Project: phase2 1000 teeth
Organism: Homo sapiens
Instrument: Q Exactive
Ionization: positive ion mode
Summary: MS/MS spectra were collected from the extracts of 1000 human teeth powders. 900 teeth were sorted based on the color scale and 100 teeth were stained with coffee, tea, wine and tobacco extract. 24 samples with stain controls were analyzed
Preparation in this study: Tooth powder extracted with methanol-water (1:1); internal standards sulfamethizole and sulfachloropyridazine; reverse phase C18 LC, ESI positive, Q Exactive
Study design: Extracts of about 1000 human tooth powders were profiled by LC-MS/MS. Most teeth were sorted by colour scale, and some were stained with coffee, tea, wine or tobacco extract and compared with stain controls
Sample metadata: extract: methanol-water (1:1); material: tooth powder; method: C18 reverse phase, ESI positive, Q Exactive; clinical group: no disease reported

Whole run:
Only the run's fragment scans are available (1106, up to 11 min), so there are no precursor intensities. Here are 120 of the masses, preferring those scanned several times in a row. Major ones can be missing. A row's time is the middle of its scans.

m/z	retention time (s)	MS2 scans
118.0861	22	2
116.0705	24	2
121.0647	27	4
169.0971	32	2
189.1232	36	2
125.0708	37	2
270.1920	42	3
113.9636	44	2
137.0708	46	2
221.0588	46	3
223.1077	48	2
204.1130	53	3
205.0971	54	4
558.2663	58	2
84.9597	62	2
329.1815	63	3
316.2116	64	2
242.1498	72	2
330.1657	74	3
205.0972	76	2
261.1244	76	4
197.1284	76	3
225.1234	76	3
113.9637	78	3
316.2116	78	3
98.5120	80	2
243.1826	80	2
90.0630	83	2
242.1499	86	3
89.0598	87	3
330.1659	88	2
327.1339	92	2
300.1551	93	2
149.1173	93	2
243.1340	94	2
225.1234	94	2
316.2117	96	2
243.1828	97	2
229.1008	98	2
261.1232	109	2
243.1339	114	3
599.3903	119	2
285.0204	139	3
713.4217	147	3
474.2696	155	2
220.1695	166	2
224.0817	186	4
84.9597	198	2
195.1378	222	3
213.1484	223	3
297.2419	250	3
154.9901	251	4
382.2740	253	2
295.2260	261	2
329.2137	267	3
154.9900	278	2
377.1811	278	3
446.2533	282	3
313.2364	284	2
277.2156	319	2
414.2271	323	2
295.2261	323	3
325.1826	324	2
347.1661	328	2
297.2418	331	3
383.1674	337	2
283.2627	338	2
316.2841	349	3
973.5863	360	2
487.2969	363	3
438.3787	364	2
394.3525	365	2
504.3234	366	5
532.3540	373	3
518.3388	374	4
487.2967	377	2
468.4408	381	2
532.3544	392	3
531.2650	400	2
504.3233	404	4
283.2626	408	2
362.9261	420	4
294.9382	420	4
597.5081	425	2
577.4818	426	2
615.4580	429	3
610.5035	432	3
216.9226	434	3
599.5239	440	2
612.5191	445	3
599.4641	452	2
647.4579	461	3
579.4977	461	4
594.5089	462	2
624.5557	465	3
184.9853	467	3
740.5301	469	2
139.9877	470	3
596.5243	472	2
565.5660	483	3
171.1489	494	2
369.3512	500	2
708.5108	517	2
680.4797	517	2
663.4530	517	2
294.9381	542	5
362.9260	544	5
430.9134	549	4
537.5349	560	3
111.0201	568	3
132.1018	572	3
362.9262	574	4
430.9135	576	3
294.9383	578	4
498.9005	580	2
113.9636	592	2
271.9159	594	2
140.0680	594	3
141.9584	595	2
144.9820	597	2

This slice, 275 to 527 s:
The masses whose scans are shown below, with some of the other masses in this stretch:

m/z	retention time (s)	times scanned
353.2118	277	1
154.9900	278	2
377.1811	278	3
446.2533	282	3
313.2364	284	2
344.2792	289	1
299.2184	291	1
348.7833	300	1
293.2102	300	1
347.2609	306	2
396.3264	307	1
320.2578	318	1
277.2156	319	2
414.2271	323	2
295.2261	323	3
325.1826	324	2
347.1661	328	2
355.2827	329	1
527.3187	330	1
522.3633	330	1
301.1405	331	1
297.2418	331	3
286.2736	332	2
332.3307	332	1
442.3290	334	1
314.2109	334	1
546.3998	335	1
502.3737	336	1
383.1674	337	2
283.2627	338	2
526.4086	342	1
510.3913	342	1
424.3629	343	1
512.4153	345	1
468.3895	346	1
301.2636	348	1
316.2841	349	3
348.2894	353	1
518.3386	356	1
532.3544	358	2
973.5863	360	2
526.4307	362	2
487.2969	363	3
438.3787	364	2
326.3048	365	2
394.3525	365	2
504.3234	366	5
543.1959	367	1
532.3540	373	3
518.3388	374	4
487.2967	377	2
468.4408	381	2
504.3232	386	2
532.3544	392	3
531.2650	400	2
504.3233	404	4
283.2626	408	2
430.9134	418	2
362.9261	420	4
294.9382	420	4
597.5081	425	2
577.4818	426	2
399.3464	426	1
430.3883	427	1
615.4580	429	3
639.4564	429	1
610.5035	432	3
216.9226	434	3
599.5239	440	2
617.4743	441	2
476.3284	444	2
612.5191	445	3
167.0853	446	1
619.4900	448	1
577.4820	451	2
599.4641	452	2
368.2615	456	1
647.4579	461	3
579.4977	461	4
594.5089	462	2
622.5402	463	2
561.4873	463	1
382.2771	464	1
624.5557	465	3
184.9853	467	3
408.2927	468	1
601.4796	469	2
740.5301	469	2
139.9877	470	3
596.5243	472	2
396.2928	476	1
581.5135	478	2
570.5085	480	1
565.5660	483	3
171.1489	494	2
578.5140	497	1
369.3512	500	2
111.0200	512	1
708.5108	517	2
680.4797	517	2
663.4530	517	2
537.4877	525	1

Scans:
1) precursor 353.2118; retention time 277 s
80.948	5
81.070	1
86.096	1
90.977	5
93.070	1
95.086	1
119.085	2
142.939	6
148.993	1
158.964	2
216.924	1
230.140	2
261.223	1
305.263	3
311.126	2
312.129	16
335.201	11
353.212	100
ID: Tentative composition C18H34NaO3S+. Another ion of the same compound would help confirm this.

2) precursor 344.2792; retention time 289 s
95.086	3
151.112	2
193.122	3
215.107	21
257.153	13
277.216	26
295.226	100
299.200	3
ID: Ion C19H38NO4+, likely [M+NH4]+ of C19H34O4; structure open. Estimated probability 0.98.
Structure candidates for C19H34O4 [M+NH4]+, most likely first:
- 0.07 methyl 10,12-dioxooctadecanoate, CCCCCCC(=O)CC(=O)CCCCCCCCC(=O)OC
- 0.06 methyl 8,10-dioxooctadecanoate, CCCCCCCCC(=O)CC(=O)CCCCCCC(=O)OC
- 0.05 methyl 9,12-dioxooctadecanoate, CCCCCCC(=O)CCC(=O)CCCCCCCC(=O)OC
- 0.03 methyl 7,12-dioxooctadecanoate, CCCCCCC(=O)CCCCC(=O)CCCCCC(=O)OC
- 0.03 methyl 10,13-dioxooctadecanoate, CCCCCC(=O)CCC(=O)CCCCCCCCC(=O)OC
- 0.76 none of these
Peaks:
- 295.226 C18H31O3+
- 277.216 C18H29O2+

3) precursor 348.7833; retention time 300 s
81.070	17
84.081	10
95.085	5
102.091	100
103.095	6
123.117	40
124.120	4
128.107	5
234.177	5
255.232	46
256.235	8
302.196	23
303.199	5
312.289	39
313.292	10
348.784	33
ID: Low-mass fragments fit 123.117 C9H15+, 102.091 C5H12NO+, 84.081 C5H10N+, 81.070 C6H9+. No confident formula. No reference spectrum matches.

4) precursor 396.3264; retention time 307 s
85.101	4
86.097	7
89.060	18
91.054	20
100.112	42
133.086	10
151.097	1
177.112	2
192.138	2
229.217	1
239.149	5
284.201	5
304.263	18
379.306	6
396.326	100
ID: Ion C27H42NO+, likely [M]+ of C27H42NO; structure open. Estimated probability 0.91. Likely class: Benzene and substituted derivatives.
Structure candidates for C27H42NO [M]+, most likely first:
- 0.50 CC[N+](CC)(CCOc1ccc(C(C)(C)CC(C)(C)C)cc1)Cc1ccccc1
- 0.23 octafonium, CC[N+](CC)(CCOc1ccc(CC(C)(C)CC(C)C)cc1)Cc1ccccc1
- 0.27 none of these
Peaks:
- 396.326 C27H42NO+ precursor
- 304.263 C20H34NO+ loss of C7H8
- 284.201 C19H26NO+
- 192.138 C12H18NO+
- 100.112 C6H14N+
- 91.054 C7H7+
- 86.097 C5H12N+
- 85.101 C6H13+

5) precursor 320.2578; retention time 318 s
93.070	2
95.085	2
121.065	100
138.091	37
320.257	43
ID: [M+H]+ of C20H33NO2; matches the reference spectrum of CCCCCCCCCCCC(=O)NCCc1ccc(O)cc1. Branching and double-bond position are not determined by this spectrum.
Peaks:
- 320.257 C20H34NO2+ precursor
- 138.091 C8H12NO+
- 121.065 C8H9O+
- 95.085 C7H11+
- 93.070 C7H9+

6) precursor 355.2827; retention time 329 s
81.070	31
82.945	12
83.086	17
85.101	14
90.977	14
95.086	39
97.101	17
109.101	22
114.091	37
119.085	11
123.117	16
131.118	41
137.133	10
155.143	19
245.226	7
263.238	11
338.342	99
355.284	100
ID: The ion is C21H39O4+. This scan alone may not settle the call.

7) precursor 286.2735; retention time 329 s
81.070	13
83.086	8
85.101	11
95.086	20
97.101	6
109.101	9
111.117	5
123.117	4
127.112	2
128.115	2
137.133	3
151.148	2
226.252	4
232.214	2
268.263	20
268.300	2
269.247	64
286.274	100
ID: Likely Pentadecanoyl Ethanolamide, CCCCCCCCCCCCCCC(=O)NCCO or a close isomer (C17H35NO2, [M+H]+). Estimated probability 0.84. Likely class: Organonitrogen compounds.
Structure candidates for C17H35NO2 [M+H]+, most likely first:
- 0.13 Pentadecanoyl Ethanolamide, CCCCCCCCCCCCCCC(=O)NCCO
- 0.87 none of these
Peaks:
- 286.274 C17H36NO2+ precursor
- 269.247 C17H33O2+ loss of NH3
- 268.263 C17H34NO+ loss of H2O
- 226.252 C15H32N+ loss of C2H4O2
- 137.133 C10H17+
- 123.117 C9H15+
- 111.117 C8H15+
- 109.101 C8H13+
- 97.101 C7H13+
- 95.086 C7H11+
- 85.101 C6H13+
- 83.086 C6H11+
- 81.070 C6H9+

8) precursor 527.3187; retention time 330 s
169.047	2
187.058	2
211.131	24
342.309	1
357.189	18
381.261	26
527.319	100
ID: Likely Rha-C10-C10, CCCCCCCC(CC(=O)O)OC(=O)CC(CCCCCCC)OC1OC(C)C(O)C(O)C1O or a close isomer (C26H48O9, [M+Na]+). Estimated probability 0.80. Likely class: Fatty Acyls.
Peaks:
- 527.319 C26H48NaO9+ precursor
- 381.261 C20H38NaO5+
- 357.189 C16H30NaO7+
- 211.131 C10H20NaO3+
- 187.058 C6H12NaO5+
- 169.047 C6H10NaO4+

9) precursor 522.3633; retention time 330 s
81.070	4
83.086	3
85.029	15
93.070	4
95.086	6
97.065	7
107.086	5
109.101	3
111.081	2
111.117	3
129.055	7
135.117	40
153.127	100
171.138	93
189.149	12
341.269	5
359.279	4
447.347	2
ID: Elutes with scan 8, and the two masses fit one molecule, C26H48O9, as [M+Na]+ there and [M+NH4]+ here. Likely Rha-C10-C10, CCCCCCCC(CC(=O)O)OC(=O)CC(CCCCCCC)OC1OC(C)C(O)C(O)C1O or a close isomer (C26H48O9, [M+NH4]+). Estimated probability 0.76. Likely class: Fatty Acyls.
Peaks:
- 341.269 C20H37O4+
- 189.149 C10H21O3+
- 171.138 C10H19O2+
- 153.127 C10H17O+
- 135.117 C10H15+
- 129.055 C6H9O3+
- 107.086 C8H11+
- 97.065 C6H9O+
- 95.086 C7H11+
- 85.029 C4H5O2+
- 81.070 C6H9+

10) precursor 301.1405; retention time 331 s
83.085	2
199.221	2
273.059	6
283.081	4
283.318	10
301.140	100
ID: Tentative composition C16H22NaO4+. This scan alone may not settle the call.

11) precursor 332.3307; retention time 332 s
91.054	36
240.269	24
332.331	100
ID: Benzyl-dimethyl-tetradecylammonium, CCCCCCCCCCCCCC[N+](C)(C)Cc1ccccc1 or a close isomer (C23H42N, [M]+). Estimated probability 0.97. Likely class: Benzene and substituted derivatives.
Peaks:
- 332.331 C23H42N+ precursor
- 240.269 C16H34N+ loss of C7H8
- 91.054 C7H7+

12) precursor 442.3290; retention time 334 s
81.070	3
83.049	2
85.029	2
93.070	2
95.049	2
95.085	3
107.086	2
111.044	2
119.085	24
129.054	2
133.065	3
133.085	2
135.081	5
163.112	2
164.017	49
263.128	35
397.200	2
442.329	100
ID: The ion is C26H45NNaO3+. Another ion of the same compound would help confirm this.

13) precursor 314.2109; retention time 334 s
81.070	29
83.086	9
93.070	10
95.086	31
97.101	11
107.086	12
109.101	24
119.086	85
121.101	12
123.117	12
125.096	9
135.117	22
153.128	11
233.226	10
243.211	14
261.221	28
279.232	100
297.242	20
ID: The ion is C20H28NO2+. This scan alone may not settle the call. Estimated probability 0.97.
Peaks:
- 243.211 C18H27+ loss of C2HNO2
- 153.128 C10H17O+
- 135.117 C10H15+
- 125.096 C8H13O+
- 123.117 C9H15+
- 121.101 C9H13+
- 119.086 C9H11+
- 109.101 C8H13+
- 107.086 C8H11+
- 97.101 C7H13+
- 95.086 C7H11+
- 93.070 C7H9+
- 83.086 C6H11+
- 81.070 C6H9+

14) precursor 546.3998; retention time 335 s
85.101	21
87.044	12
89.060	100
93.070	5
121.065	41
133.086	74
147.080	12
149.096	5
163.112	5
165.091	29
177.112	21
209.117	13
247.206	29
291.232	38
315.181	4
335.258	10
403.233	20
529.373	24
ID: [M+NH4]+ of C29H52O8; a weak lead is CCCCCCCCCc1ccc(OCCOCCOCCOCCOCCOCCOCCO)cc1 or something close to it. Estimated probability 0.52. Likely class: Benzene and substituted derivatives.
Structure candidates for C29H52O8 [M+NH4]+, most likely first:
- 0.22 CCCCCCCCCc1ccc(OCCOCCOCCOCCOCCOCCOCCO)cc1
- 0.18 CCCCCCC(C)(C)c1ccc(OCCOCCOCCOCCOCCOCCOCCO)cc1
- 0.60 none of these
Peaks:
- 529.373 C29H53O8+ loss of NH3
- 403.233 C20H35O8+
- 315.181 C16H27O6+
- 291.232 C19H31O2+
- 247.206 C17H27O+
- 209.117 C12H17O3+
- 165.091 C10H13O2+
- 163.112 C11H15O+
- 149.096 C10H13O+
- 147.080 C10H11O+
- 121.065 C8H9O+
- 93.070 C7H9+
- 87.044 C4H7O2+
- 85.101 C6H13+

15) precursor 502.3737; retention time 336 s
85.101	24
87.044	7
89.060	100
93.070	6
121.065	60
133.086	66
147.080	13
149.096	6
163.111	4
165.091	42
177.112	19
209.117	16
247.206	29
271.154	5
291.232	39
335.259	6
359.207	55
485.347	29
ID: Ion C27H52NO7+, likely [M+NH4]+ of C27H48O7; structure open. Estimated probability 1.00. Likely class: Benzene and substituted derivatives.
Structure candidates for C27H48O7 [M+NH4]+, most likely first:
- 0.21 CCCCCCC(C)(C)c1ccc(OCCOCCOCCOCCOCCOCCO)cc1
- 0.14 CCCCCCCCCc1ccc(OCCOCCOCCOCCOCCOCCO)cc1
- 0.65 none of these
Peaks:
- 485.347 C27H49O7+ loss of NH3
- 359.207 C18H31O7+
- 271.154 C14H23O5+
- 247.206 C17H27O+
- 209.117 C12H17O3+
- 165.091 C10H13O2+
- 163.111 C11H15O+
- 149.096 C10H13O+
- 147.080 C10H11O+
- 121.065 C8H9O+
- 93.070 C7H9+
- 87.044 C4H7O2+
- 85.101 C6H13+

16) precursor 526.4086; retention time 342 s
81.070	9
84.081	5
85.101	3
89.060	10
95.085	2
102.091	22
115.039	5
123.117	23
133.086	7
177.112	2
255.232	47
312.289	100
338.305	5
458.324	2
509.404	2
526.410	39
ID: Tentative formulas, best first: C30H56NO6+ 0.89. Assuming C30H56NO6+: assigned product ions: 338.305 C21H40NO2+, 312.289 C19H38NO2+, 255.232 C16H31O2+, 123.117 C9H15+, 115.039 C5H7O3+, 81.070 C6H9+. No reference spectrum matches.

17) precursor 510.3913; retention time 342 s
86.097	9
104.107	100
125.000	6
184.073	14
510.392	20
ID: Probably LPC O-18:0, C26H56NO6P, as [M+H]+. Estimated probability 0.76.
Peaks:
- 510.392 C26H57NO6P+ precursor
- 184.073 C5H15NO4P+
- 125.000 C2H6O4P+
- 104.107 C5H14NO+
- 86.097 C5H12N+

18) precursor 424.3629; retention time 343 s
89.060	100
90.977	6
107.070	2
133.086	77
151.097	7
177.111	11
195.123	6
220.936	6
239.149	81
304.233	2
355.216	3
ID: Likely Laureth-5, CCCCCCCCCCCCOCCOCCOCCOCCOCCO or a close isomer (C22H46O6, [M+NH4]+). Estimated probability 0.78.
Structure candidates for C22H46O6 [M+NH4]+, most likely first:
- 0.49 Laureth-5, CCCCCCCCCCCCOCCOCCOCCOCCOCCO
- 0.17 CCCCCCCCCCC(C)OCCOCCOCCOCCOCCO
- 0.09 CCCCCCCCCC(CC)OCCOCCOCCOCCOCCO
- 0.04 CCCCCCCC(CCCC)OCCOCCOCCOCCOCCO
- 0.21 none of these
Peaks:
- 239.149 C10H23O6+
- 195.123 C8H19O5+
- 151.097 C6H15O4+

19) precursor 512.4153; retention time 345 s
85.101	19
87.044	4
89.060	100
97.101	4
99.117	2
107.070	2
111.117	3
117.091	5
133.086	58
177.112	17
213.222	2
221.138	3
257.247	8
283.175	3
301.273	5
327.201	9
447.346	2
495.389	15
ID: Likely Dodecylheptaglycol, CCCCCCCCCCCCOCCOCCOCCOCCOCCOCCOCCO or a close isomer (C26H54O8, [M+NH4]+). Estimated probability 0.70. Likely class: Organooxygen compounds.
Peaks:
- 495.389 C26H55O8+ loss of NH3
- 327.201 C14H31O8+
- 257.247 C16H33O2+
- 177.112 C8H17O4+
- 133.086 C6H13O3+
- 117.091 C6H13O2+
- 97.101 C7H13+
- 89.060 C4H9O2+
- 85.101 C6H13+

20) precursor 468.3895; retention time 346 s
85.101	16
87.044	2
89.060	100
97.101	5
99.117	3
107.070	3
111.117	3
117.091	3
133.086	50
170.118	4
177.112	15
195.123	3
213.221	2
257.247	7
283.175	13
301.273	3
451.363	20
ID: Ion C24H54NO7+, likely [M+NH4]+ of C24H50O7; structure open. Estimated probability 0.82. Likely class: Organooxygen compounds.
Structure candidates for C24H50O7 [M+NH4]+, most likely first:
- 0.38 Hexaethylene glycol monododecyl ether, CCCCCCCCCCCCOCCOCCOCCOCCOCCOCCO
- 0.05 CCCCCCCCCCC(C)OCCOCCOCCOCCOCCOCCO (in silico)
- 0.57 none of these
Peaks:
- 451.363 C24H51O7+ loss of NH3
- 283.175 C12H27O7+
- 257.247 C16H33O2+
- 97.101 C7H13+
- 85.101 C6H13+

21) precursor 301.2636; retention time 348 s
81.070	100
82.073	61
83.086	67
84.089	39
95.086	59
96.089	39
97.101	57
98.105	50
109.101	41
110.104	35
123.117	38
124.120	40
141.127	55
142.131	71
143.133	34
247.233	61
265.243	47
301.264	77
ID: Tentative composition C20H33N2+.

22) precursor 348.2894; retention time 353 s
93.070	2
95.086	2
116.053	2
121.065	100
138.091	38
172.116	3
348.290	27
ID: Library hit: CCCCCCCCCCCCCC(=O)NCCc1ccc(O)cc1; C22H37NO2; [M+H]+. The spectrum does not place double bonds or branches.
Peaks:
- 348.290 C22H38NO2+ precursor
- 138.091 C8H12NO+
- 121.065 C8H9O+
- 95.086 C7H11+
- 93.070 C7H9+

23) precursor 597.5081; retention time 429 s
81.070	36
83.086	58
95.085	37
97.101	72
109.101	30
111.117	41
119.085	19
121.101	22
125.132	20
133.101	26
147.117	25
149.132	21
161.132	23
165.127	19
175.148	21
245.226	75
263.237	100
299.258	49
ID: The ion is C36H69O6+. Estimated probability 0.92.
Peaks:
- 299.258 C18H35O3+
- 263.237 C18H31O+
- 245.226 C18H29+
- 175.148 C13H19+
- 165.127 C11H17O+
- 161.132 C12H17+
- 149.132 C11H17+
- 147.117 C11H15+
- 133.101 C10H13+
- 125.132 C9H17+
- 121.101 C9H13+
- 119.085 C9H11+
- 111.117 C8H15+
- 109.101 C8H13+
- 97.101 C7H13+
- 95.085 C7H11+
- 83.086 C6H11+
- 81.070 C6H9+

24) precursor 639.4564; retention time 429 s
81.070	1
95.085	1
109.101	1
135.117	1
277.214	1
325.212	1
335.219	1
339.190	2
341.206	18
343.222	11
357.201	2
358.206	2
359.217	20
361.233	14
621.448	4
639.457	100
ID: Ion C35H63N2O8+; neutral C35H62N2O8, RDBE 6; structure open.
Peaks:
- 639.457 C35H63N2O8+ precursor
- 621.448 C35H61N2O7+ loss of H2O
- 361.233 C17H33N2O6+
- 359.217 C17H31N2O6+
- 357.201 C17H29N2O6+
- 343.222 C17H31N2O5+
- 341.206 C17H29N2O5+
- 339.190 C17H27N2O5+
- 95.085 C7H11+

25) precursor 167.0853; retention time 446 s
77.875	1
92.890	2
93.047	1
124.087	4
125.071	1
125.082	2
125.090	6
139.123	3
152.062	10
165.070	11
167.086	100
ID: The ion is C13H11+.

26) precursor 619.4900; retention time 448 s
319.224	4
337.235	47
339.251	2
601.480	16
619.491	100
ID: The ion is C36H68NaO6+. Estimated probability 0.97.
Peaks:
- 619.491 C36H68NaO6+ precursor
- 601.480 C36H66NaO5+ loss of H2O
- 337.235 C18H34NaO4+
- 319.224 C18H32NaO3+

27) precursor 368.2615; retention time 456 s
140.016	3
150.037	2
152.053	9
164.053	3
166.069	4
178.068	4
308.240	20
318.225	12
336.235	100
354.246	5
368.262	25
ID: Ion C21H38NO2S+, likely [M+H]+ of C21H37NO2S; structure open. Estimated probability 0.97. Likely class: Azoles.
Structure candidates for C21H37NO2S [M+H]+, most likely first:
- 0.15 CCCCCCCCCCCCCCCc1sc(C)nc1C(=O)OC (in silico)
- 0.06 CCCCCCCCCCCCCCCCc1scnc1C(=O)OC (in silico)
- 0.04 methyl 2-amino-5-pentadecylthiophene-3-carboxylate, CCCCCCCCCCCCCCCc1cc(C(=O)OC)c(N)s1
- 0.75 none of these
Peaks:
- 368.262 C21H38NO2S+ precursor
- 354.246 C20H36NO2S+ loss of CH2
- 336.235 C20H34NOS+ loss of CH4O
- 318.225 C20H32NS+
- 308.240 C19H34NS+ loss of C2H4O2
- 166.069 C9H12NS+
- 152.053 C8H10NS+

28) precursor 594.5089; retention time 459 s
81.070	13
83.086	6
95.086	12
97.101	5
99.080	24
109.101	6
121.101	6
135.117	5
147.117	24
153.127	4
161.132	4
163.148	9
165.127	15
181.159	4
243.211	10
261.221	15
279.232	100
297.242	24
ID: Ion C36H68NO5+, likely [M+NH4]+ of C36H64O5; structure open. Estimated probability 0.97. Likely class: Fatty Acyls.
Peaks:
- 297.242 C18H33O3+
- 279.232 C18H31O2+
- 261.221 C18H29O+
- 243.211 C18H27+
- 181.159 C12H21O+
- 165.127 C11H17O+
- 163.148 C12H19+
- 153.127 C10H17O+
- 147.117 C11H15+
- 135.117 C10H15+
- 121.101 C9H13+
- 109.101 C8H13+
- 99.080 C6H11O+
- 97.101 C7H13+
- 95.086 C7H11+
- 83.086 C6H11+
- 81.070 C6H9+

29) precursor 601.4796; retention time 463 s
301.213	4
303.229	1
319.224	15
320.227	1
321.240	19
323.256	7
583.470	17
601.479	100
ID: Ion C36H66NaO5+, likely [M+Na]+ of C36H66O5; structure open. Estimated probability 0.91.
Peaks:
- 601.479 C36H66NaO5+ precursor
- 583.470 C36H64NaO4+ loss of H2O
- 323.256 C18H36NaO3+
- 321.240 C18H34NaO3+
- 319.224 C18H32NaO3+
- 303.229 C18H32NaO2+
- 301.213 C18H30NaO2+

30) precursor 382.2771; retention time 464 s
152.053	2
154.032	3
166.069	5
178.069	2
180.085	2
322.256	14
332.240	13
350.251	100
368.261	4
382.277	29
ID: Ion C22H40NO2S+, likely [M+H]+ of C22H39NO2S; structure open. Estimated probability 0.75.
Peaks:
- 382.277 C22H40NO2S+ precursor
- 368.261 C21H38NO2S+ loss of CH2
- 350.251 C21H36NOS+ loss of CH4O
- 332.240 C21H34NS+
- 322.256 C20H36NS+ loss of C2H4O2
- 166.069 C9H12NS+

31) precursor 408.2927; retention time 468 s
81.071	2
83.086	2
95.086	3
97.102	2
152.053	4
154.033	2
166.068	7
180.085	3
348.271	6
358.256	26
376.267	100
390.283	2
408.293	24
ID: Tentative composition C24H42NO2S+. This scan alone may not settle the call. Estimated probability 0.72.
Peaks:
- 408.293 C24H42NO2S+ precursor
- 376.267 C23H38NOS+ loss of CH4O
- 358.256 C23H36NS+
- 348.271 C22H38NS+ loss of C2H4O2
- 166.068 C9H12NS+

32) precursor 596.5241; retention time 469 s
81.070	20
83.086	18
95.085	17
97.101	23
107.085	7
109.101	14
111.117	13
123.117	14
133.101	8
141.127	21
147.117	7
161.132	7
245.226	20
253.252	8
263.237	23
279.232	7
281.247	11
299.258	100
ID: Appears at about the same time as scan 29, and the two masses fit one molecule, C36H66O5, as [M+Na]+ there and [M+NH4]+ here. That would make the ion C36H70NO5+.
Peaks:
- 299.258 C18H35O3+
- 281.247 C18H33O2+
- 279.232 C18H31O2+
- 263.237 C18H31O+
- 253.252 C17H33O+
- 245.226 C18H29+
- 161.132 C12H17+
- 147.117 C11H15+
- 141.127 C9H17O+
- 133.101 C10H13+
- 123.117 C9H15+
- 111.117 C8H15+
- 109.101 C8H13+
- 107.085 C8H11+
- 97.101 C7H13+
- 95.085 C7H11+
- 83.086 C6H11+
- 81.070 C6H9+

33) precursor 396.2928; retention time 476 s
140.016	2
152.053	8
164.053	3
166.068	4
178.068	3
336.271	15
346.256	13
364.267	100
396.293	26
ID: Ion C23H42NO2S+, likely [M+H]+ of C23H41NO2S; structure open. Estimated probability 0.96.
Peaks:
- 396.293 C23H42NO2S+ precursor
- 364.267 C22H38NOS+ loss of CH4O
- 346.256 C22H36NS+
- 336.271 C21H38NS+ loss of C2H4O2
- 152.053 C8H10NS+

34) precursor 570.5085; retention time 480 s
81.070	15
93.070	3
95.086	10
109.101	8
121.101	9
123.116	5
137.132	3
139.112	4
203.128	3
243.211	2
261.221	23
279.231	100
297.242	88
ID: Ion C34H68NO5+, likely [M+NH4]+ of C34H64O5; structure open. Estimated probability 0.88.
Peaks:
- 297.242 C18H33O3+
- 279.231 C18H31O2+
- 261.221 C18H29O+
- 123.116 C9H15+
- 121.101 C9H13+
- 109.101 C8H13+
- 95.086 C7H11+
- 81.070 C6H9+

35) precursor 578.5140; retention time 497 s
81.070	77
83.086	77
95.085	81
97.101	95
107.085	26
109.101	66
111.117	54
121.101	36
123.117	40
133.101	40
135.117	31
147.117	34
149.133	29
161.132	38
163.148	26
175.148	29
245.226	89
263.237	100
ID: Tentative composition C36H68NO4+. Estimated probability 0.59.
Structure candidates for C36H64O4 [M+NH4]+, most likely first:
- 0.11 12-[(9Z,12Z)-octadeca-9,12-dienoyl]oxyoctadec-9-enoic acid, CCCCCC=CCC=CCCCCCCCC(=O)OC(CC=CCCCCCCCC(=O)O)CCCCCC
- 0.06 CCCCCC=CCC=CCCCCCCCC(=O)OC(=O)CCCCCCCC=CCC(O)CCCCCC
- 0.03 FAHFA 36:3, CCCCCC=CCC=CCCCCCCCC(=O)OC(C=CCCCCCCCC)CCCCCCC(=O)O
- 0.80 none of these
Peaks:
- 263.237 C18H31O+
- 245.226 C18H29+
- 175.148 C13H19+
- 163.148 C12H19+
- 161.132 C12H17+
- 149.133 C11H17+
- 147.117 C11H15+
- 135.117 C10H15+
- 133.101 C10H13+
- 123.117 C9H15+
- 121.101 C9H13+
- 111.117 C8H15+
- 109.101 C8H13+
- 107.085 C8H11+
- 97.101 C7H13+
- 95.085 C7H11+
- 83.086 C6H11+
- 81.070 C6H9+

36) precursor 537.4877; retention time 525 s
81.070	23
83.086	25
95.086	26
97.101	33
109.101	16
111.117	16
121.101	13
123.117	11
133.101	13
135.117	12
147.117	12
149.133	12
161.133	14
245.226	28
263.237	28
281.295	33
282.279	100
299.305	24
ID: Tentative composition C34H65O4+. Estimated probability 0.56.
Peaks:
- 263.237 C18H31O+
- 245.226 C18H29+
- 161.133 C12H17+
- 149.133 C11H17+
- 147.117 C11H15+
- 135.117 C10H15+
- 133.101 C10H13+
- 123.117 C9H15+
- 121.101 C9H13+
- 111.117 C8H15+
- 109.101 C8H13+
- 97.101 C7H13+
- 95.086 C7H11+
- 83.086 C6H11+
- 81.070 C6H9+

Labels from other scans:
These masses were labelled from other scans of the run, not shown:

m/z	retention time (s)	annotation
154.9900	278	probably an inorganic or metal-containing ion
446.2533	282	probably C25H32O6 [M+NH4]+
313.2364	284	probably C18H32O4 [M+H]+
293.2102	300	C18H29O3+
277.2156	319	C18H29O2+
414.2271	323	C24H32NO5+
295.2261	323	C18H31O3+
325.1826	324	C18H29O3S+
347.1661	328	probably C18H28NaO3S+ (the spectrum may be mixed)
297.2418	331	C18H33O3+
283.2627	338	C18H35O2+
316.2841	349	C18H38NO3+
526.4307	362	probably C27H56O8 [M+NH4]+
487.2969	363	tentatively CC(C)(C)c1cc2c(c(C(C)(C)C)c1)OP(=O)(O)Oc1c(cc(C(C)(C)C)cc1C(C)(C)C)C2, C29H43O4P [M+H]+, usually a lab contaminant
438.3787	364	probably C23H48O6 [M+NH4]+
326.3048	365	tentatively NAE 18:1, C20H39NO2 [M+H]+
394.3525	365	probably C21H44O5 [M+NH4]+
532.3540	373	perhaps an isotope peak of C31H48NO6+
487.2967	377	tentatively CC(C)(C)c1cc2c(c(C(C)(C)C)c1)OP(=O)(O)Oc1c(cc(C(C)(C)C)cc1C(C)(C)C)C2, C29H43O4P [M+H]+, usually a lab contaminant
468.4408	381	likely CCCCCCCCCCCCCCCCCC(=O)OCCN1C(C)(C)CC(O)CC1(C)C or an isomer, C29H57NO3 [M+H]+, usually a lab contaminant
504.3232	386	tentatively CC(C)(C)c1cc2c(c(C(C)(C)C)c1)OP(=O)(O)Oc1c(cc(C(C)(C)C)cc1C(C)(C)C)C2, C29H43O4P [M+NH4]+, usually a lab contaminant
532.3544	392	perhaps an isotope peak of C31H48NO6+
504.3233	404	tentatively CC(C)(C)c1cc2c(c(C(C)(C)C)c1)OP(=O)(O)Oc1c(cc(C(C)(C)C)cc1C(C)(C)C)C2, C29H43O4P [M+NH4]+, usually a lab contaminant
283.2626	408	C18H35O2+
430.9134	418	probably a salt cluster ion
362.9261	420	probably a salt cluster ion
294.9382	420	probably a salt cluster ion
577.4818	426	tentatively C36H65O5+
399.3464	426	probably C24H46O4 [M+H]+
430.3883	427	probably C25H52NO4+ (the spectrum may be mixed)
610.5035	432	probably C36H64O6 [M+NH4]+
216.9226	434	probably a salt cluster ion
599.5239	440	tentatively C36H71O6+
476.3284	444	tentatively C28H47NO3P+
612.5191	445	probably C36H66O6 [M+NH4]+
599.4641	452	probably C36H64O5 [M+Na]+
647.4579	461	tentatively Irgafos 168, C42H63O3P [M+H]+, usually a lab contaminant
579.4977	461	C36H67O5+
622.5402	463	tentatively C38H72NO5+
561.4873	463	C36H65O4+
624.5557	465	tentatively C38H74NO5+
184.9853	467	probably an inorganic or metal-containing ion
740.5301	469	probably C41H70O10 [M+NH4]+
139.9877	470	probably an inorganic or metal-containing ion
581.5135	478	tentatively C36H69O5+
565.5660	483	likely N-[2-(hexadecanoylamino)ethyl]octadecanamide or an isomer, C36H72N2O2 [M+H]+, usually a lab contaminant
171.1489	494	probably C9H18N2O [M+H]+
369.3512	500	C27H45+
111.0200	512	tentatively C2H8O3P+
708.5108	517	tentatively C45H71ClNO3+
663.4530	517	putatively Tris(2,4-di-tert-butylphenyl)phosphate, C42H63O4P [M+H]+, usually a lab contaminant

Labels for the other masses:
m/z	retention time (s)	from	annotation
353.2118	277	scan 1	tentatively C18H34NaO3S+
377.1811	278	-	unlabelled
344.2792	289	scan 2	probably C19H34O4 [M+NH4]+
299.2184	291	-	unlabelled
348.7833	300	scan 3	unlabelled
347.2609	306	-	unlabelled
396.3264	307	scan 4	probably C27H42NO [M]+
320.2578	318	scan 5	putatively CCCCCCCCCCCC(=O)NCCc1ccc(O)cc1 or an isomer, C20H33NO2 [M+H]+
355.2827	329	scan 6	probably C21H39O4+
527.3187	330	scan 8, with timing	probably [M+Na]+ of the molecule that gives 522.3633 (likely Rha-C10-C10 or an isomer)
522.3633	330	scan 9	likely Rha-C10-C10 or an isomer, C26H48O9 [M+NH4]+
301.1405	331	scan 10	tentatively C16H22NaO4+
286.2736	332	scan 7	likely Pentadecanoyl Ethanolamide or an isomer, C17H35NO2 [M+H]+
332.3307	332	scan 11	Benzyl-dimethyl-tetradecylammonium or an isomer, C23H42N [M]+, usually a lab contaminant
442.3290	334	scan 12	probably C26H45NNaO3+
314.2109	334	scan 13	probably C20H28NO2+
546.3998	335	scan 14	tentatively CCCCCCCCCc1ccc(OCCOCCOCCOCCOCCOCCOCCO)cc1 or an isomer, C29H52O8 [M+NH4]+, usually a lab contaminant
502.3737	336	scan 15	probably C27H48O7 [M+NH4]+
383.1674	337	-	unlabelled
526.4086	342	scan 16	unlabelled
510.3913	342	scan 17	likely LPC O-18:0, C26H56NO6P [M+H]+
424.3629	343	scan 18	likely Laureth-5 or an isomer, C22H46O6 [M+NH4]+, usually a lab contaminant
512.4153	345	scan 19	likely Dodecylheptaglycol or an isomer, C26H54O8 [M+NH4]+, usually a lab contaminant
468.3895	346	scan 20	probably C24H50O7 [M+NH4]+
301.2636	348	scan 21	tentatively C20H33N2+
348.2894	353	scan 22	putatively CCCCCCCCCCCCCC(=O)NCCc1ccc(O)cc1 or an isomer, C22H37NO2 [M+H]+
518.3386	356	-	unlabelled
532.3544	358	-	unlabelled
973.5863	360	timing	probably [2M+H]+ of the molecule that gives 487.2969 (C29H43O4P), usually a lab contaminant
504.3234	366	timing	probably [M+NH4]+ of the molecule that gives 487.2969 (C29H43O4P), usually a lab contaminant
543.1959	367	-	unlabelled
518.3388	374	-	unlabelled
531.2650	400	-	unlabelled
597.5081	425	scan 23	C36H69O6+
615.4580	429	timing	probably [M+Na]+ of the molecule that gives 610.5035 (C36H64O6)
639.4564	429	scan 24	C35H63N2O8+
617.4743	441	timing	probably [M+Na]+ of the molecule that gives 612.5191 (C36H66O6)
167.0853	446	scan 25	probably C13H11+
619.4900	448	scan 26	C36H68NaO6+
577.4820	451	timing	probably [M+H]+ of the molecule that gives 599.4641 (C36H64O5)
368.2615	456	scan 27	probably C21H37NO2S [M+H]+
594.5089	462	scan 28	probably C36H64O5 [M+NH4]+
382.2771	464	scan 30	probably C22H39NO2S [M+H]+
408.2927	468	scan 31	tentatively C24H42NO2S+
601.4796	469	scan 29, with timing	probably [M+Na]+ of the molecule that gives 596.5243 (C36H66O5)
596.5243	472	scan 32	probably C36H66O5 [M+NH4]+
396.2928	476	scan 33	probably C23H41NO2S [M+H]+
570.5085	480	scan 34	probably C34H64O5 [M+NH4]+
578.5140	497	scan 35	tentatively C36H68NO4+
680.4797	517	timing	probably [M+NH4]+ of the molecule that gives 663.4530 (putatively Tris(2,4-di-tert-butylphenyl)phosphate), usually a lab contaminant
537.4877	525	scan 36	tentatively C34H65O4+

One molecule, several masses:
- At 330 s, 2 masses probably come from one molecule, likely Rha-C10-C10 or an isomer (C26H48O9): 522.3633 [M+NH4]+ and 527.3187 [M+Na]+.
- At 363 s, 3 masses probably come from one molecule, tentatively CC(C)(C)c1cc2c(c(C(C)(C)C)c1)OP(=O)(O)Oc1c(cc(C(C)(C)C)cc1C(C)(C)C)C2 (C29H43O4P), usually a lab contaminant: 487.2969 [M+H]+, 504.3234 [M+NH4]+ and 973.5863 [2M+H]+.
- At 432 s, 2 masses probably come from one molecule, C36H64O6: 610.5035 [M+NH4]+ and 615.4580 [M+Na]+.
- At 445 s, 2 masses probably come from one molecule, C36H66O6: 612.5191 [M+NH4]+ and 617.4743 [M+Na]+.
- At 452 s, 2 masses probably come from one molecule, C36H64O5: 599.4641 [M+Na]+ and 577.4820 [M+H]+.
- At 472 s, 2 masses probably come from one molecule, C36H66O5: 596.5243 [M+NH4]+ and 601.4796 [M+Na]+.
- At 517 s, 2 masses probably come from one molecule, putatively Tris(2,4-di-tert-butylphenyl)phosphate (C42H63O4P), usually a lab contaminant: 663.4530 [M+H]+ and 680.4797 [M+NH4]+.